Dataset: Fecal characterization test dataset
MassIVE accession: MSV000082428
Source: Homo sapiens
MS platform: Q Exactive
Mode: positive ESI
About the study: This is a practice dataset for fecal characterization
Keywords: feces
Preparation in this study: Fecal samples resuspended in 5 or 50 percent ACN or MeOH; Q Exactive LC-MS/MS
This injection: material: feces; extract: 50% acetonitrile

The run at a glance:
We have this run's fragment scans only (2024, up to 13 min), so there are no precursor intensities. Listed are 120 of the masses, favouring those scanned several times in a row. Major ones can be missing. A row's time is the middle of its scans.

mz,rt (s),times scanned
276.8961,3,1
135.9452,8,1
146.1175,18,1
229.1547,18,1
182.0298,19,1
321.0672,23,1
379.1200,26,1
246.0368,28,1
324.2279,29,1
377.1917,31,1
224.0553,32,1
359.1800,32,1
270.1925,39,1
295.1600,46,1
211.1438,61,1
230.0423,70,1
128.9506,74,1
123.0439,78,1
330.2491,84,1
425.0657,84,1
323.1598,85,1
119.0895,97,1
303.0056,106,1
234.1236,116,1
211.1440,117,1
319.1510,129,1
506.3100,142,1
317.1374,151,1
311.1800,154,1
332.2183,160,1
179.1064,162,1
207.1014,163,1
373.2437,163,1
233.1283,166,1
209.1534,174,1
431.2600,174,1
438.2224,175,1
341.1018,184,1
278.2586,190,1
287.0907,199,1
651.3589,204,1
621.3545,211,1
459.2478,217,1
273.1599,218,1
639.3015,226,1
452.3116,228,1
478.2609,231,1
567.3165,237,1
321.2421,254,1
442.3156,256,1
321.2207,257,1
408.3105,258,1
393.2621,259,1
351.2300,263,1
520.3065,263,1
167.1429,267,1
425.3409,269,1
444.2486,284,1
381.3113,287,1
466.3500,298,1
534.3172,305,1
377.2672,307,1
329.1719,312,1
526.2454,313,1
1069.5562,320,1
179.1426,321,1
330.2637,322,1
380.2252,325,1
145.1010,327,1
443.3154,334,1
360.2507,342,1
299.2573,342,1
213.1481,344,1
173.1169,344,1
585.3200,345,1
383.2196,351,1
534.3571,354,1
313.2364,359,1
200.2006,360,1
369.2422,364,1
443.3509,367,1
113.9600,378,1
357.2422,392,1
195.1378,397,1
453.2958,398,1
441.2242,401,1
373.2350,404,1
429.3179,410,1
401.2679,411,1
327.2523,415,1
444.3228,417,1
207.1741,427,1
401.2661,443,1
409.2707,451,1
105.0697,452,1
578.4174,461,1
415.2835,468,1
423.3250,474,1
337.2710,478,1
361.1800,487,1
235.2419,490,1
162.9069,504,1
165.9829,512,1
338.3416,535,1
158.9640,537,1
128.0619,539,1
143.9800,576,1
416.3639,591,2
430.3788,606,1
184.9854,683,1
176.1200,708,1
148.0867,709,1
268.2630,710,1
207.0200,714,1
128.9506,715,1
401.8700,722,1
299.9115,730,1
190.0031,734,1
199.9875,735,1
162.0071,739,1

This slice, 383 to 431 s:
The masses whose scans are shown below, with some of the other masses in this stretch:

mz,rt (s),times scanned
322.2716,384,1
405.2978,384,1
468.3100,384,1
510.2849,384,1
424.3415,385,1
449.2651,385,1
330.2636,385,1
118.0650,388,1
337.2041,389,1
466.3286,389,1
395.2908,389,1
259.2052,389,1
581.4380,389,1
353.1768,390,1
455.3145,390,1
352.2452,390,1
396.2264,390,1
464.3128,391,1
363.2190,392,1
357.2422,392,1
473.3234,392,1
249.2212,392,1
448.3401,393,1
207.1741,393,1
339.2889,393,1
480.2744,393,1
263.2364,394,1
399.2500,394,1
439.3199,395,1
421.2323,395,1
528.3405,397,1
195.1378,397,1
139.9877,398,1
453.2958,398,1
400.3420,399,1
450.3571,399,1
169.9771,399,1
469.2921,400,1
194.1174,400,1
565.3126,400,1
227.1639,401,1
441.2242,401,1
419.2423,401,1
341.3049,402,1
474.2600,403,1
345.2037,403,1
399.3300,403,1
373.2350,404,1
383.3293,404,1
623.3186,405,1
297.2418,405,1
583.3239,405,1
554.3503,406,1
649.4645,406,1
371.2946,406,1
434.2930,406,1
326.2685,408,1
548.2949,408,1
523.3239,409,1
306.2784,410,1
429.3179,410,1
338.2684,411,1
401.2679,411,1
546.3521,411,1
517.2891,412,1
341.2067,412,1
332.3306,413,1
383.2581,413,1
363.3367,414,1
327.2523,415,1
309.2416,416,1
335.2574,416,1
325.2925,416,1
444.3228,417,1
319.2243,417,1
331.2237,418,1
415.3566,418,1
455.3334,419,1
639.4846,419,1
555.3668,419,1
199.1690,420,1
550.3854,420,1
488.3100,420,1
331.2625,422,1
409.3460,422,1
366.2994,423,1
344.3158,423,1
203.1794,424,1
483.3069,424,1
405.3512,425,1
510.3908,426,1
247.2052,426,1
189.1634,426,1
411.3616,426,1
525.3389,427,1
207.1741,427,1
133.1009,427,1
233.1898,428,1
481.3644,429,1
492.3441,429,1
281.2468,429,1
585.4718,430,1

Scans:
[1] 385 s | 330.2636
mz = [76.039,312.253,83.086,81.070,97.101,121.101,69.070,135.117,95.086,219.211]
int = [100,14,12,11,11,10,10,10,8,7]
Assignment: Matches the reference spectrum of 3-hydroxyhexadecanoyl glycine. Formula C18H35NO4, ion [M+H]+, structure CCCCCCCCCCCCCC(O)CC(=O)NCC(=O)O. The spectrum does not place double bonds or branches. Compound class: Organic acids and derivatives > Carboxylic acids and derivatives.
Annotated peaks:
m/z 69.070 C5H9+
m/z 76.039 C2H6NO2+
m/z 81.070 C6H9+
m/z 83.086 C6H11+
m/z 95.086 C7H11+
m/z 97.101 C7H13+
m/z 121.101 C9H13+
m/z 135.117 C10H15+
m/z 219.211 C16H27+
m/z 312.253 C18H34NO3+

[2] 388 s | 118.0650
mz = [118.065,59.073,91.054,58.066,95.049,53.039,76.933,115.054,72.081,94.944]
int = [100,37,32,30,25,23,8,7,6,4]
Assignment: The ion is C8H8N+.

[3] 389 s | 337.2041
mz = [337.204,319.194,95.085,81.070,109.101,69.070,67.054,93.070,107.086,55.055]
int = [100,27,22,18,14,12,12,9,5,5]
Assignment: Precursor loses H2O to 319.194. Small ions: 109.101 C8H13+, 107.086 C8H11+, 95.085 C7H11+, 93.070 C7H9+, 81.070 C6H9+, 69.070 C5H9+, 67.054 C5H7+, 55.055 C4H7+. Candidate ion formulas, none certain: C16H33O5S+ 0.30.

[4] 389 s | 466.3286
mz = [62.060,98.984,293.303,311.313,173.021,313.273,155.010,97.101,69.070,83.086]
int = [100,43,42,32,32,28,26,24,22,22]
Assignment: Probably LPE O-18:1, C23H48NO6P, as [M+H]+.
Annotated peaks:
m/z 62.060 C2H8NO+
m/z 69.070 C5H9+
m/z 83.086 C6H11+
m/z 97.101 C7H13+
m/z 98.984 H4O4P+
m/z 155.010 C3H8O5P+
m/z 173.021 C3H10O6P+
m/z 313.273 C19H37O3+

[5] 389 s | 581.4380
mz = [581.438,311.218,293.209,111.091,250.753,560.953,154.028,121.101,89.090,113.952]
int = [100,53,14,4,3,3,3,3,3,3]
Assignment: Best ion formula, uncertain: C32H62NaO7+.
Annotated peaks:
m/z 121.101 C9H13+
m/z 293.209 C16H30NaO3+
m/z 311.218 C16H32NaO4+
m/z 581.438 C32H62NaO7+ (precursor)

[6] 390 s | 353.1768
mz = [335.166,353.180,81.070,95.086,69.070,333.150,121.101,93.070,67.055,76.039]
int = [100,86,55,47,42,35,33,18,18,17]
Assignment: Best ion formula, uncertain: C19H29O4S+. This scan alone may not settle the call.
Annotated peaks:
m/z 67.055 C5H7+
m/z 69.070 C5H9+
m/z 81.070 C6H9+
m/z 93.070 C7H9+
m/z 95.086 C7H11+
m/z 121.101 C9H13+
m/z 335.166 C19H27O3S+
m/z 353.180 C19H29O4S+ (precursor)

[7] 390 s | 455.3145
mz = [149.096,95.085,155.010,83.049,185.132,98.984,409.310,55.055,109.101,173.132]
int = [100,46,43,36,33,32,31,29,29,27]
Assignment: Best ion formula, uncertain: C29H43O4+.
Annotated peaks:
m/z 55.055 C4H7+
m/z 83.049 C5H7O+
m/z 95.085 C7H11+
m/z 109.101 C8H13+
m/z 149.096 C10H13O+
m/z 173.132 C13H17+
m/z 185.132 C14H17+
m/z 409.310 C28H41O2+
Possible structures for C29H42O4 [M+H]+ (probability):
CC1(C)CCC2(C(=O)O)CCC3C(=CC(=O)C4C3(C)CCC3C(C)(C)C(=O)CCC34C)C2C1 11%
CC1C(=O)CCC2(C)C3=CC(=O)C4C5CC(C)(C)CCC5(C(=O)O)CCC4(C)C3(C)CCC12 4%
none of these 85%

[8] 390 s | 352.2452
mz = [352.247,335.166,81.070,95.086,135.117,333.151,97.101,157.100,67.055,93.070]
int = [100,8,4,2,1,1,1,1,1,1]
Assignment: Comes out with scan 1, and together they fit one molecule, C18H35NO4, as [M+H]+ there and [M+Na]+ here. So this ion is probably C18H35NNaO4+.
Annotated peaks:
m/z 67.055 C5H7+
m/z 81.070 C6H9+
m/z 93.070 C7H9+
m/z 95.086 C7H11+
m/z 97.101 C7H13+
m/z 135.117 C10H15+
m/z 157.100 C12H13+
m/z 352.247 C18H35NNaO4+ (precursor)

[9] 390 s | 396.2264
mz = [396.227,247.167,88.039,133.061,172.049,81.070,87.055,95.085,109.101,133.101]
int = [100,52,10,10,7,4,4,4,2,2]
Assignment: Small ions: 95.085 C7H11+, 88.039 C3H6NO2+, 87.055 C3H7N2O+, 81.070 C6H9+.

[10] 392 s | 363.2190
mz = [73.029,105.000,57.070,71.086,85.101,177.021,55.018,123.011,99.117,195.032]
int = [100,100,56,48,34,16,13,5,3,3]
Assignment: Best ion formula, uncertain: C18H35O5S+.
Annotated peaks:
m/z 55.018 C3H3O+
m/z 57.070 C4H9+
m/z 71.086 C5H11+
m/z 73.029 C3H5O2+
m/z 85.101 C6H13+
m/z 105.000 C3H5O2S+
m/z 123.011 C3H7O3S+
m/z 177.021 C6H9O4S+
Possible structures for C18H34O5S [M+H]+ (probability):
CCCCCCCCCCCCOC(=O)CCS(=O)CCC(=O)O (in silico) 17%
none of these 83%

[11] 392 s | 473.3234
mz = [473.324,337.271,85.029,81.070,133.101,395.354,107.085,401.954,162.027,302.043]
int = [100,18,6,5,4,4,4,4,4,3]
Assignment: Small ions: 133.101 C10H13+, 107.085 C8H11+, 85.029 C4H5O2+, 81.070 C6H9+.

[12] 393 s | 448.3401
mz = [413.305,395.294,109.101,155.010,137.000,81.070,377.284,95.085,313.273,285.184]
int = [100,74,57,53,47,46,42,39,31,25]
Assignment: Ion C27H46NO4+, likely [M+NH4]+ of C27H42O4; structure open. Likely class: Steroids and steroid derivatives.
Annotated peaks:
m/z 81.070 C6H9+
m/z 95.085 C7H11+
m/z 109.101 C8H13+
m/z 313.273 C19H37O3+
m/z 377.284 C27H37O+
m/z 395.294 C27H39O2+
m/z 413.305 C27H41O3+

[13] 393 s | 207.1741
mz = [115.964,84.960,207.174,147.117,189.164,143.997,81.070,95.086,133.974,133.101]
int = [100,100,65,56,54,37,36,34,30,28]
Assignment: The ion is C14H23O+.
Annotated peaks:
m/z 81.070 C6H9+
m/z 95.086 C7H11+
m/z 133.101 C10H13+
m/z 147.117 C11H15+
m/z 189.164 C14H21+
m/z 207.174 C14H23O+ (precursor)

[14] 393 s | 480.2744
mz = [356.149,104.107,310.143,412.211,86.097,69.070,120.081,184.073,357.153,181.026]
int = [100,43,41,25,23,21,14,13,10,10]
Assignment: Precursor loses C5H8 to 412.211. Small ions: 120.081 C8H10N+, 104.107 C5H14NO+, 86.097 C5H12N+, 69.070 C5H9+. Possible markers: 104.107 (choline).

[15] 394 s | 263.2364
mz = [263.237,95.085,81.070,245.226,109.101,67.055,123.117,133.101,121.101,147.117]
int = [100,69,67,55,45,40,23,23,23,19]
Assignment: The ion is C18H31O+. Likely class: Fatty Acyls.
Annotated peaks:
m/z 67.055 C5H7+
m/z 81.070 C6H9+
m/z 95.085 C7H11+
m/z 109.101 C8H13+
m/z 121.101 C9H13+
m/z 123.117 C9H15+
m/z 133.101 C10H13+
m/z 147.117 C11H15+
m/z 245.226 C18H29+
m/z 263.237 C18H31O+ (precursor)

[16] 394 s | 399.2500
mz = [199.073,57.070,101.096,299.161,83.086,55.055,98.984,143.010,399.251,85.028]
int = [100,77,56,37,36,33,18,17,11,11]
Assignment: Tri(butoxyethyl)phosphate, CCCCOCCOP(=O)(OCCOCCCC)OCCOCCCC; C18H39O7P, [M+H]+. No standard was run. Likely class: Organic phosphoric acids and derivatives.
Annotated peaks:
m/z 55.055 C4H7+
m/z 57.070 C4H9+
m/z 83.086 C6H11+
m/z 85.028 C4H5O2+
m/z 98.984 H4O4P+
m/z 101.096 C6H13O+
m/z 143.010 C2H8O5P+
m/z 199.073 C6H16O5P+
m/z 299.161 C12H28O6P+
m/z 399.251 C18H40O7P+ (precursor)
Possible structures for C18H39O7P [M+H]+ (probability):
Tri(butoxyethyl)phosphate, CCCCOCCOP(=O)(OCCOCCCC)OCCOCCCC 97%
none of these 3%

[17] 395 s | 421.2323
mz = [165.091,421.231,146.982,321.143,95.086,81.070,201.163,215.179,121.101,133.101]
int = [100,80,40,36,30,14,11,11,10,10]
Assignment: Comes out with scan 16, and together they fit one molecule, C18H39O7P, as [M+H]+ there and [M+Na]+ here. Tentatively Tri(butoxyethyl)phosphate, CCCCOCCOP(=O)(OCCOCCCC)OCCOCCCC (C18H39O7P, [M+Na]+). Likely class: Organic phosphoric acids and derivatives. This scan alone may not settle the call.
Annotated peaks:
m/z 81.070 C6H9+
m/z 95.086 C7H11+
m/z 121.101 C9H13+
m/z 133.101 C10H13+
m/z 146.982 C2H5NaO4P+
m/z 165.091 C10H13O2+
m/z 201.163 C15H21+
m/z 215.179 C16H23+
m/z 321.143 C12H27NaO6P+
m/z 421.231 C18H39NaO7P+ (precursor)
Possible structures for C18H39O7P [M+Na]+ (probability):
Tri(butoxyethyl)phosphate, CCCCOCCOP(=O)(OCCOCCCC)OCCOCCCC 64%
none of these 36%

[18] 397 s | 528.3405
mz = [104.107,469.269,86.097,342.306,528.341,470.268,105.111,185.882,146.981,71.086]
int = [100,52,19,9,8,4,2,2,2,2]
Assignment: Probably LPC O-18:2, C26H52NO6P, as [M+Na]+.
Annotated peaks:
m/z 86.097 C5H12N+
m/z 104.107 C5H14NO+
m/z 469.269 C23H43NaO6P+
m/z 528.341 C26H52NNaO6P+ (precursor)

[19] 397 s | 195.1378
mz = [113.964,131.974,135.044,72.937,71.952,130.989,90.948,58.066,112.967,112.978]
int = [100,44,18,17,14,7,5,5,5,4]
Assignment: Ion C12H19O2+, likely [M+H]+ of C12H18O2; structure open. Some main peaks are unassigned, so the spectrum may be mixed.

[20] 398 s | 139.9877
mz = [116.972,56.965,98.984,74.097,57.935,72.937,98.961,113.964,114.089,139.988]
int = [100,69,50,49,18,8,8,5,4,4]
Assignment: Likely inorganic or metal-containing ion. This scan alone may not settle the call.

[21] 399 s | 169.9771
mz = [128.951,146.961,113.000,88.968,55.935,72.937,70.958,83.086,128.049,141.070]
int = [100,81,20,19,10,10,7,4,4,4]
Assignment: Likely inorganic or metal-containing ion.

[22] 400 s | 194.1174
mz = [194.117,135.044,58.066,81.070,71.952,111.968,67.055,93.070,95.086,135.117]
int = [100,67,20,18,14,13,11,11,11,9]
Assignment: Ion C11H16NO2+, likely [M+H]+ of C11H15NO2; structure open.
Annotated peaks:
m/z 58.066 C3H8N+
m/z 67.055 C5H7+
m/z 81.070 C6H9+
m/z 93.070 C7H9+
m/z 95.086 C7H11+
m/z 135.044 C8H7O2+
m/z 135.117 C10H15+
m/z 194.117 C11H16NO2+ (precursor)

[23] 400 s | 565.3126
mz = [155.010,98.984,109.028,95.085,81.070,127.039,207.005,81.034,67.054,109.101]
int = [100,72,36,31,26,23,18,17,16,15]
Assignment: Best ion formula, uncertain: C27H50O10P+. Likely class: Glycerophospholipids.
Annotated peaks:
m/z 67.054 C5H7+
m/z 81.034 C5H5O+
m/z 81.070 C6H9+
m/z 95.085 C7H11+
m/z 98.984 H4O4P+
m/z 109.028 C6H5O2+
m/z 109.101 C8H13+
m/z 127.039 C6H7O3+
m/z 155.010 C3H8O5P+
m/z 207.005 C6H8O6P+

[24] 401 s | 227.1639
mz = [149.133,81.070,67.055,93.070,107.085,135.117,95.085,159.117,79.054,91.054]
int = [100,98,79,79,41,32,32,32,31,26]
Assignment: Ion C13H23O3+, likely [M+H]+ of C13H22O3; structure open. Likely class: Fatty Acyls.
Annotated peaks:
m/z 67.055 C5H7+
m/z 79.054 C6H7+
m/z 81.070 C6H9+
m/z 91.054 C7H7+
m/z 93.070 C7H9+
m/z 95.085 C7H11+
m/z 107.085 C8H11+
m/z 135.117 C10H15+
m/z 149.133 C11H17+
m/z 159.117 C12H15+

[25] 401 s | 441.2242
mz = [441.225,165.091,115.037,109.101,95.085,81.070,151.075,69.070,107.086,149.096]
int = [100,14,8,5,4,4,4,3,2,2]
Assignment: Best ion formula, uncertain: C24H34NaO6+.
Annotated peaks:
m/z 69.070 C5H9+
m/z 81.070 C6H9+
m/z 95.085 C7H11+
m/z 107.086 C8H11+
m/z 109.101 C8H13+
m/z 115.037 C3H8NaO3+
m/z 149.096 C10H13O+
m/z 151.075 C9H11O2+
m/z 165.091 C10H13O2+
m/z 441.225 C24H34NaO6+ (precursor)

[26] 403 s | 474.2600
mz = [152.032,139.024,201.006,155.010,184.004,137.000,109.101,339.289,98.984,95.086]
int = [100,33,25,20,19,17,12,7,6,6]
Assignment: Candidate ion formulas, none certain: C23H41NO7P+ 0.52. The first would be C23H40NO7P as [M+H]+. Under C23H41NO7P+: fragments: 339.289 C21H39O3+, 155.010 C3H8O5P+, 137.000 C3H6O4P+, 109.101 C8H13+, 98.984 H4O4P+, 95.086 C7H11+.

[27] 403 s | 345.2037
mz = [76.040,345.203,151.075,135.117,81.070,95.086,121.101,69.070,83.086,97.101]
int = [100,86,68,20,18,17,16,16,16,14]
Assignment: Best ion formula, uncertain: C19H30NaO4+. This ion alone may not settle the call.
Annotated peaks:
m/z 69.070 C5H9+
m/z 81.070 C6H9+
m/z 83.086 C6H11+
m/z 95.086 C7H11+
m/z 97.101 C7H13+
m/z 121.101 C9H13+
m/z 135.117 C10H15+
m/z 151.075 C9H11O2+
m/z 345.203 C19H30NaO4+ (precursor)

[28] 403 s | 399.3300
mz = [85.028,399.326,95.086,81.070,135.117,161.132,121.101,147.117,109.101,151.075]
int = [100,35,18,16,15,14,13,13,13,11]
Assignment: Small ions: 161.132 C12H17+, 147.117 C11H15+, 135.117 C10H15+, 121.101 C9H13+, 109.101 C8H13+, 95.086 C7H11+, 85.028 C4H5O2+, 81.070 C6H9+.

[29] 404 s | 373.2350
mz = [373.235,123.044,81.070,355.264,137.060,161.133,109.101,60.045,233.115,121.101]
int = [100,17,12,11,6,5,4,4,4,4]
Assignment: Best ion formula, uncertain: C21H34NaO4+.
Annotated peaks:
m/z 81.070 C6H9+
m/z 109.101 C8H13+
m/z 121.101 C9H13+
m/z 123.044 C7H7O2+
m/z 137.060 C8H9O2+
m/z 161.133 C12H17+
m/z 233.115 C12H18NaO3+
m/z 373.235 C21H34NaO4+ (precursor)
Possible structures for C21H34O4 [M+Na]+ (probability):
2,5-Dihydroxy-3-pentadecyl-1,4-benzoquinone, CCCCCCCCCCCCCCCC1=C(O)C(=O)C=C(O)C1=O 13%
dodecyl 3,4-dimethoxybenzoate, CCCCCCCCCCCCOC(=O)c1ccc(OC)c(OC)c1 5%
none of these 82%

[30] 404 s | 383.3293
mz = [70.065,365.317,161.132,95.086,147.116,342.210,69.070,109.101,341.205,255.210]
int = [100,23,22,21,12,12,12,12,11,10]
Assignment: Small ions: 161.132 C12H17+, 147.116 C11H15+, 109.101 C8H13+, 95.086 C7H11+, 70.065 C4H8N+, 69.070 C5H9+. Possible markers: 70.065 (proline immonium).

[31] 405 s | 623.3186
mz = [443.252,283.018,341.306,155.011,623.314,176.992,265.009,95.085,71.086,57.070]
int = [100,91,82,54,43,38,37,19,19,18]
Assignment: A weak lead: LPI 18:0, C27H53O12P, [M+Na]+.
Annotated peaks:
m/z 57.070 C4H9+
m/z 71.086 C5H11+
m/z 95.085 C7H11+
m/z 176.992 C3H7NaO5P+
m/z 265.009 C6H11NaO8P+
m/z 283.018 C6H13NaO9P+
m/z 341.306 C21H41O3+
m/z 443.252 C21H41NaO6P+
m/z 623.314 C27H53NaO12P+ (precursor)

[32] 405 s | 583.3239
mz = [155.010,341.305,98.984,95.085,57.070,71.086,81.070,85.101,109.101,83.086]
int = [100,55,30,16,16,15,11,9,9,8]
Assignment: Comes out with scan 31, and together they fit one molecule, C27H53O12P, as [M+Na]+ there and [M+H-H2O]+ here. Probably LPI 18:0, C27H53O12P, as [M+H-H2O]+.
Annotated peaks:
m/z 57.070 C4H9+
m/z 71.086 C5H11+
m/z 81.070 C6H9+
m/z 83.086 C6H11+
m/z 85.101 C6H13+
m/z 95.085 C7H11+
m/z 98.984 H4O4P+
m/z 109.101 C8H13+
m/z 155.010 C3H8O5P+
m/z 341.305 C21H41O3+

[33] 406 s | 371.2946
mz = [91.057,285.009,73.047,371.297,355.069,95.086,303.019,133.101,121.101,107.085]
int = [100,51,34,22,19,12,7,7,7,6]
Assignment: Likely siloxane background ion.

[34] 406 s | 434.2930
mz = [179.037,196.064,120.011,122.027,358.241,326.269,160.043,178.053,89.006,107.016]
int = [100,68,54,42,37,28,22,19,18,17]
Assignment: [M+H]+ of C22H43NO5S; a weak lead is CCCCCCCCCCCCCCCC(=O)NC(CSCC(O)CO)C(=O)O or something close to it. Likely class: Carboxylic acids and derivatives.
Annotated peaks:
m/z 89.006 C3H5OS+
m/z 107.016 C3H7O2S+
m/z 120.011 C3H6NO2S+
m/z 122.027 C3H8NO2S+
m/z 160.043 C6H10NO2S+
m/z 178.053 C6H12NO3S+
m/z 179.037 C6H11O4S+
m/z 196.064 C6H14NO4S+
m/z 326.269 C19H36NO3+
m/z 358.241 C19H36NO3S+

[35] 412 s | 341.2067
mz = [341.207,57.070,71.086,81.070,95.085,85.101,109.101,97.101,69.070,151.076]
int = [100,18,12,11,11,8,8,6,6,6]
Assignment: Candidate ion formulas, none certain: C17H29N2O5+ 0.74. The first would be C17H28N2O5 as [M+H]+. Under C17H29N2O5+: assigned ions: 151.076 C9H11O2+, 109.101 C8H13+, 97.101 C7H13+, 95.085 C7H11+, 85.101 C6H13+, 81.070 C6H9+, 71.086 C5H11+, 69.070 C5H9+, 57.070 C4H9+.

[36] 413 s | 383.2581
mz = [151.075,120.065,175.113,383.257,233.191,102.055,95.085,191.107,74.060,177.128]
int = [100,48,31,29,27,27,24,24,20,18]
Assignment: Small ions: 120.065 C4H10NO3+, 102.055 C4H8NO2+, 95.085 C7H11+, 74.060 C3H8NO+.

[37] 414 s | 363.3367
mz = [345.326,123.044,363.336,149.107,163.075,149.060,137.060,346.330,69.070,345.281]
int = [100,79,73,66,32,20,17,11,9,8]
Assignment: Best ion formula, uncertain: C23H43N2O+.
Annotated peaks:
m/z 69.070 C5H9+
m/z 149.107 C9H13N2+
m/z 345.326 C23H41N2+
m/z 363.336 C23H43N2O+ (precursor)

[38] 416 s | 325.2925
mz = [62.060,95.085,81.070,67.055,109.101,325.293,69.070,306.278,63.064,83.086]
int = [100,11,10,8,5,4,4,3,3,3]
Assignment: A weak lead: Cer 20:1;O2, C20H39NO3, [M+H-H2O]+. The selected precursor is its M+1 isotope peak.

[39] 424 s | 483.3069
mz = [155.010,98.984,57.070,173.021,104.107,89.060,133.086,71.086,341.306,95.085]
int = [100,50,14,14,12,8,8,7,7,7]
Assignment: A weak lead: LPG O-17:1, C23H47O8P, [M+H]+.
Annotated peaks:
m/z 57.070 C4H9+
m/z 71.086 C5H11+
m/z 89.060 C4H9O2+
m/z 95.085 C7H11+
m/z 98.984 H4O4P+
m/z 133.086 C6H13O3+
m/z 155.010 C3H8O5P+
m/z 173.021 C3H10O6P+
m/z 341.306 C21H41O3+

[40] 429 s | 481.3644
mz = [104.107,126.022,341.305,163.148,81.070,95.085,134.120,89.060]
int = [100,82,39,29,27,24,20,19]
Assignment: Small ions: 163.148 C12H19+, 104.107 C5H14NO+, 95.085 C7H11+, 89.060 C4H9O2+, 81.070 C6H9+. Possible markers: 104.107 (choline), 89.060 (polyethylene glycol unit).

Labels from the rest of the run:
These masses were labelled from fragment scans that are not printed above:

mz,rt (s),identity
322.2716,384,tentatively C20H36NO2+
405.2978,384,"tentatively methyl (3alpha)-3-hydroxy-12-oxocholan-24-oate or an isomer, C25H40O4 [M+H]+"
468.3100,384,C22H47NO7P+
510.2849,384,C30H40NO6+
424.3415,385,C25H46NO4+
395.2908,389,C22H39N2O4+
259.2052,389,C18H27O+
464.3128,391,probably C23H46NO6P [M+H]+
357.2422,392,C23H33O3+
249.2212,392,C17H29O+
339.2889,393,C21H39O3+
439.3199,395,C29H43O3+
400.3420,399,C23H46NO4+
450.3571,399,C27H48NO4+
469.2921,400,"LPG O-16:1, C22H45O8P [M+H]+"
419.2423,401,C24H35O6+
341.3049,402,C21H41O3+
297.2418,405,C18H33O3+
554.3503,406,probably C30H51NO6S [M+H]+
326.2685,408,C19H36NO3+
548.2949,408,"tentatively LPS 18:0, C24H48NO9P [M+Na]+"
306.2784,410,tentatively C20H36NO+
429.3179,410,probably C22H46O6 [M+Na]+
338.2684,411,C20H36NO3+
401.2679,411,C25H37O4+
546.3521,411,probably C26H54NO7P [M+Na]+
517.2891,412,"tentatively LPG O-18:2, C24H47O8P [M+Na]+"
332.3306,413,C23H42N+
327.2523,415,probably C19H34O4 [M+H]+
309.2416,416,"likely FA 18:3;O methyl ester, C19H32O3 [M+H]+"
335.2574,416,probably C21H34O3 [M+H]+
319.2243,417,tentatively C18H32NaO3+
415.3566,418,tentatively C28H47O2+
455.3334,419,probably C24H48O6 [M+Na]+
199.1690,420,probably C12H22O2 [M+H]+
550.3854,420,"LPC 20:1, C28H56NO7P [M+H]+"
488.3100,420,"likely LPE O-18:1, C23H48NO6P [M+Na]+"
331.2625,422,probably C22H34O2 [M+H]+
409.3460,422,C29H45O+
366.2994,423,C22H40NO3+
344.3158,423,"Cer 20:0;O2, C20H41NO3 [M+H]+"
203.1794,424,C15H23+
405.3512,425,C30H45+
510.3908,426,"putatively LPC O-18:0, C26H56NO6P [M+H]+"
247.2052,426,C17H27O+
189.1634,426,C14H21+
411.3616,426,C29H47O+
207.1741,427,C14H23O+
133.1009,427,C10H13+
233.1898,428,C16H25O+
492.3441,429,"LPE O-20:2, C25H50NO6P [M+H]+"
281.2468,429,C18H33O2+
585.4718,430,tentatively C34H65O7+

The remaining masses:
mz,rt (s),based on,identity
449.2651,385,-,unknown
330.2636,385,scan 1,"putatively 3-hydroxyhexadecanoyl glycine or an isomer, C18H35NO4 [M+H]+"
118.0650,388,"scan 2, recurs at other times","probably C8H8N+ (perhaps background, or a peak's tail)"
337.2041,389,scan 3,unknown
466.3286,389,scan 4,"likely LPE O-18:1, C23H48NO6P [M+H]+"
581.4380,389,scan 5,tentatively C32H62NaO7+
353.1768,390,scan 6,tentatively C19H29O4S+
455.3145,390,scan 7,tentatively C29H43O4+
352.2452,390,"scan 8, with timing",probably [M+Na]+ of the molecule that gives 330.2636 (putatively 3-hydroxyhexadecanoyl glycine or an isomer)
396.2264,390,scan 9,unknown
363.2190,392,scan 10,tentatively C18H35O5S+
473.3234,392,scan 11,unknown
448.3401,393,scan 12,probably C27H42O4 [M+NH4]+
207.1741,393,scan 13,C14H23O+
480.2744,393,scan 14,unknown
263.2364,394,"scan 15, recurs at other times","C18H31O+ (perhaps background, or a peak's tail)"
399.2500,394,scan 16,"Tri(butoxyethyl)phosphate, C18H39O7P [M+H]+, usually a lab contaminant"
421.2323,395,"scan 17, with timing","probably [M+Na]+ of the molecule that gives 399.2500 (Tri(butoxyethyl)phosphate), usually a lab contaminant"
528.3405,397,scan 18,"likely LPC O-18:2, C26H52NO6P [M+Na]+"
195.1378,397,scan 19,probably C12H18O2 [M+H]+ (the spectrum may be mixed)
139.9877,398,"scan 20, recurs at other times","probably an inorganic or metal-containing ion (perhaps background, or a peak's tail)"
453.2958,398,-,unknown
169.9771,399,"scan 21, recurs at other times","probably an inorganic or metal-containing ion (perhaps background, or a peak's tail)"
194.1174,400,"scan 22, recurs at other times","probably C11H15NO2 [M+H]+ (perhaps background, or a peak's tail)"
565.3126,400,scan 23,tentatively C27H50O10P+
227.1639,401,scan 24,probably C13H22O3 [M+H]+
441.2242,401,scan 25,tentatively C24H34NaO6+
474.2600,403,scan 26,unknown
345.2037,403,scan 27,tentatively C19H30NaO4+
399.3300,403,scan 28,unknown
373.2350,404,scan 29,tentatively C21H34NaO4+
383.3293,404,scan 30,unknown
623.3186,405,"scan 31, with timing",probably [M+Na]+ of the molecule that gives 583.3239 (likely LPI 18:0)
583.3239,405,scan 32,"likely LPI 18:0, C27H53O12P [M+H-H2O]+"
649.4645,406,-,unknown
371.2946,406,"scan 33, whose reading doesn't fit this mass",unknown
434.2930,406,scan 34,"tentatively CCCCCCCCCCCCCCCC(=O)NC(CSCC(O)CO)C(=O)O or an isomer, C22H43NO5S [M+H]+"
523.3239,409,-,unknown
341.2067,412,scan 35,unknown
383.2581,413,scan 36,unknown
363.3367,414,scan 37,tentatively C23H43N2O+
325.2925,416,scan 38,perhaps an isotope peak of C20H38NO2+
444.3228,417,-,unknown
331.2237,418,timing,probably [M+Na]+ of the molecule that gives 309.2416 (likely FA 18:3;O methyl ester)
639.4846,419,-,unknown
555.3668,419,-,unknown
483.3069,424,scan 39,"tentatively LPG O-17:1, C23H47O8P [M+H]+"
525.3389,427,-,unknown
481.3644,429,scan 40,unknown

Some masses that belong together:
- At 385 s, 2 masses probably come from one molecule, putatively 3-hydroxyhexadecanoyl glycine or an isomer (C18H35NO4): 330.2636 [M+H]+ and 352.2452 [M+Na]+.
- At 394 s, 2 masses probably come from one molecule, Tri(butoxyethyl)phosphate (C18H39O7P), usually a lab contaminant: 399.2500 [M+H]+ and 421.2323 [M+Na]+.
- At 405 s, 2 masses probably come from one molecule, likely LPI 18:0 (C27H53O12P): 583.3239 [M+H-H2O]+ and 623.3186 [M+Na]+.
- At 416 s, 2 masses probably come from one molecule, likely FA 18:3;O methyl ester (C19H32O3): 309.2416 [M+H]+ and 331.2237 [M+Na]+.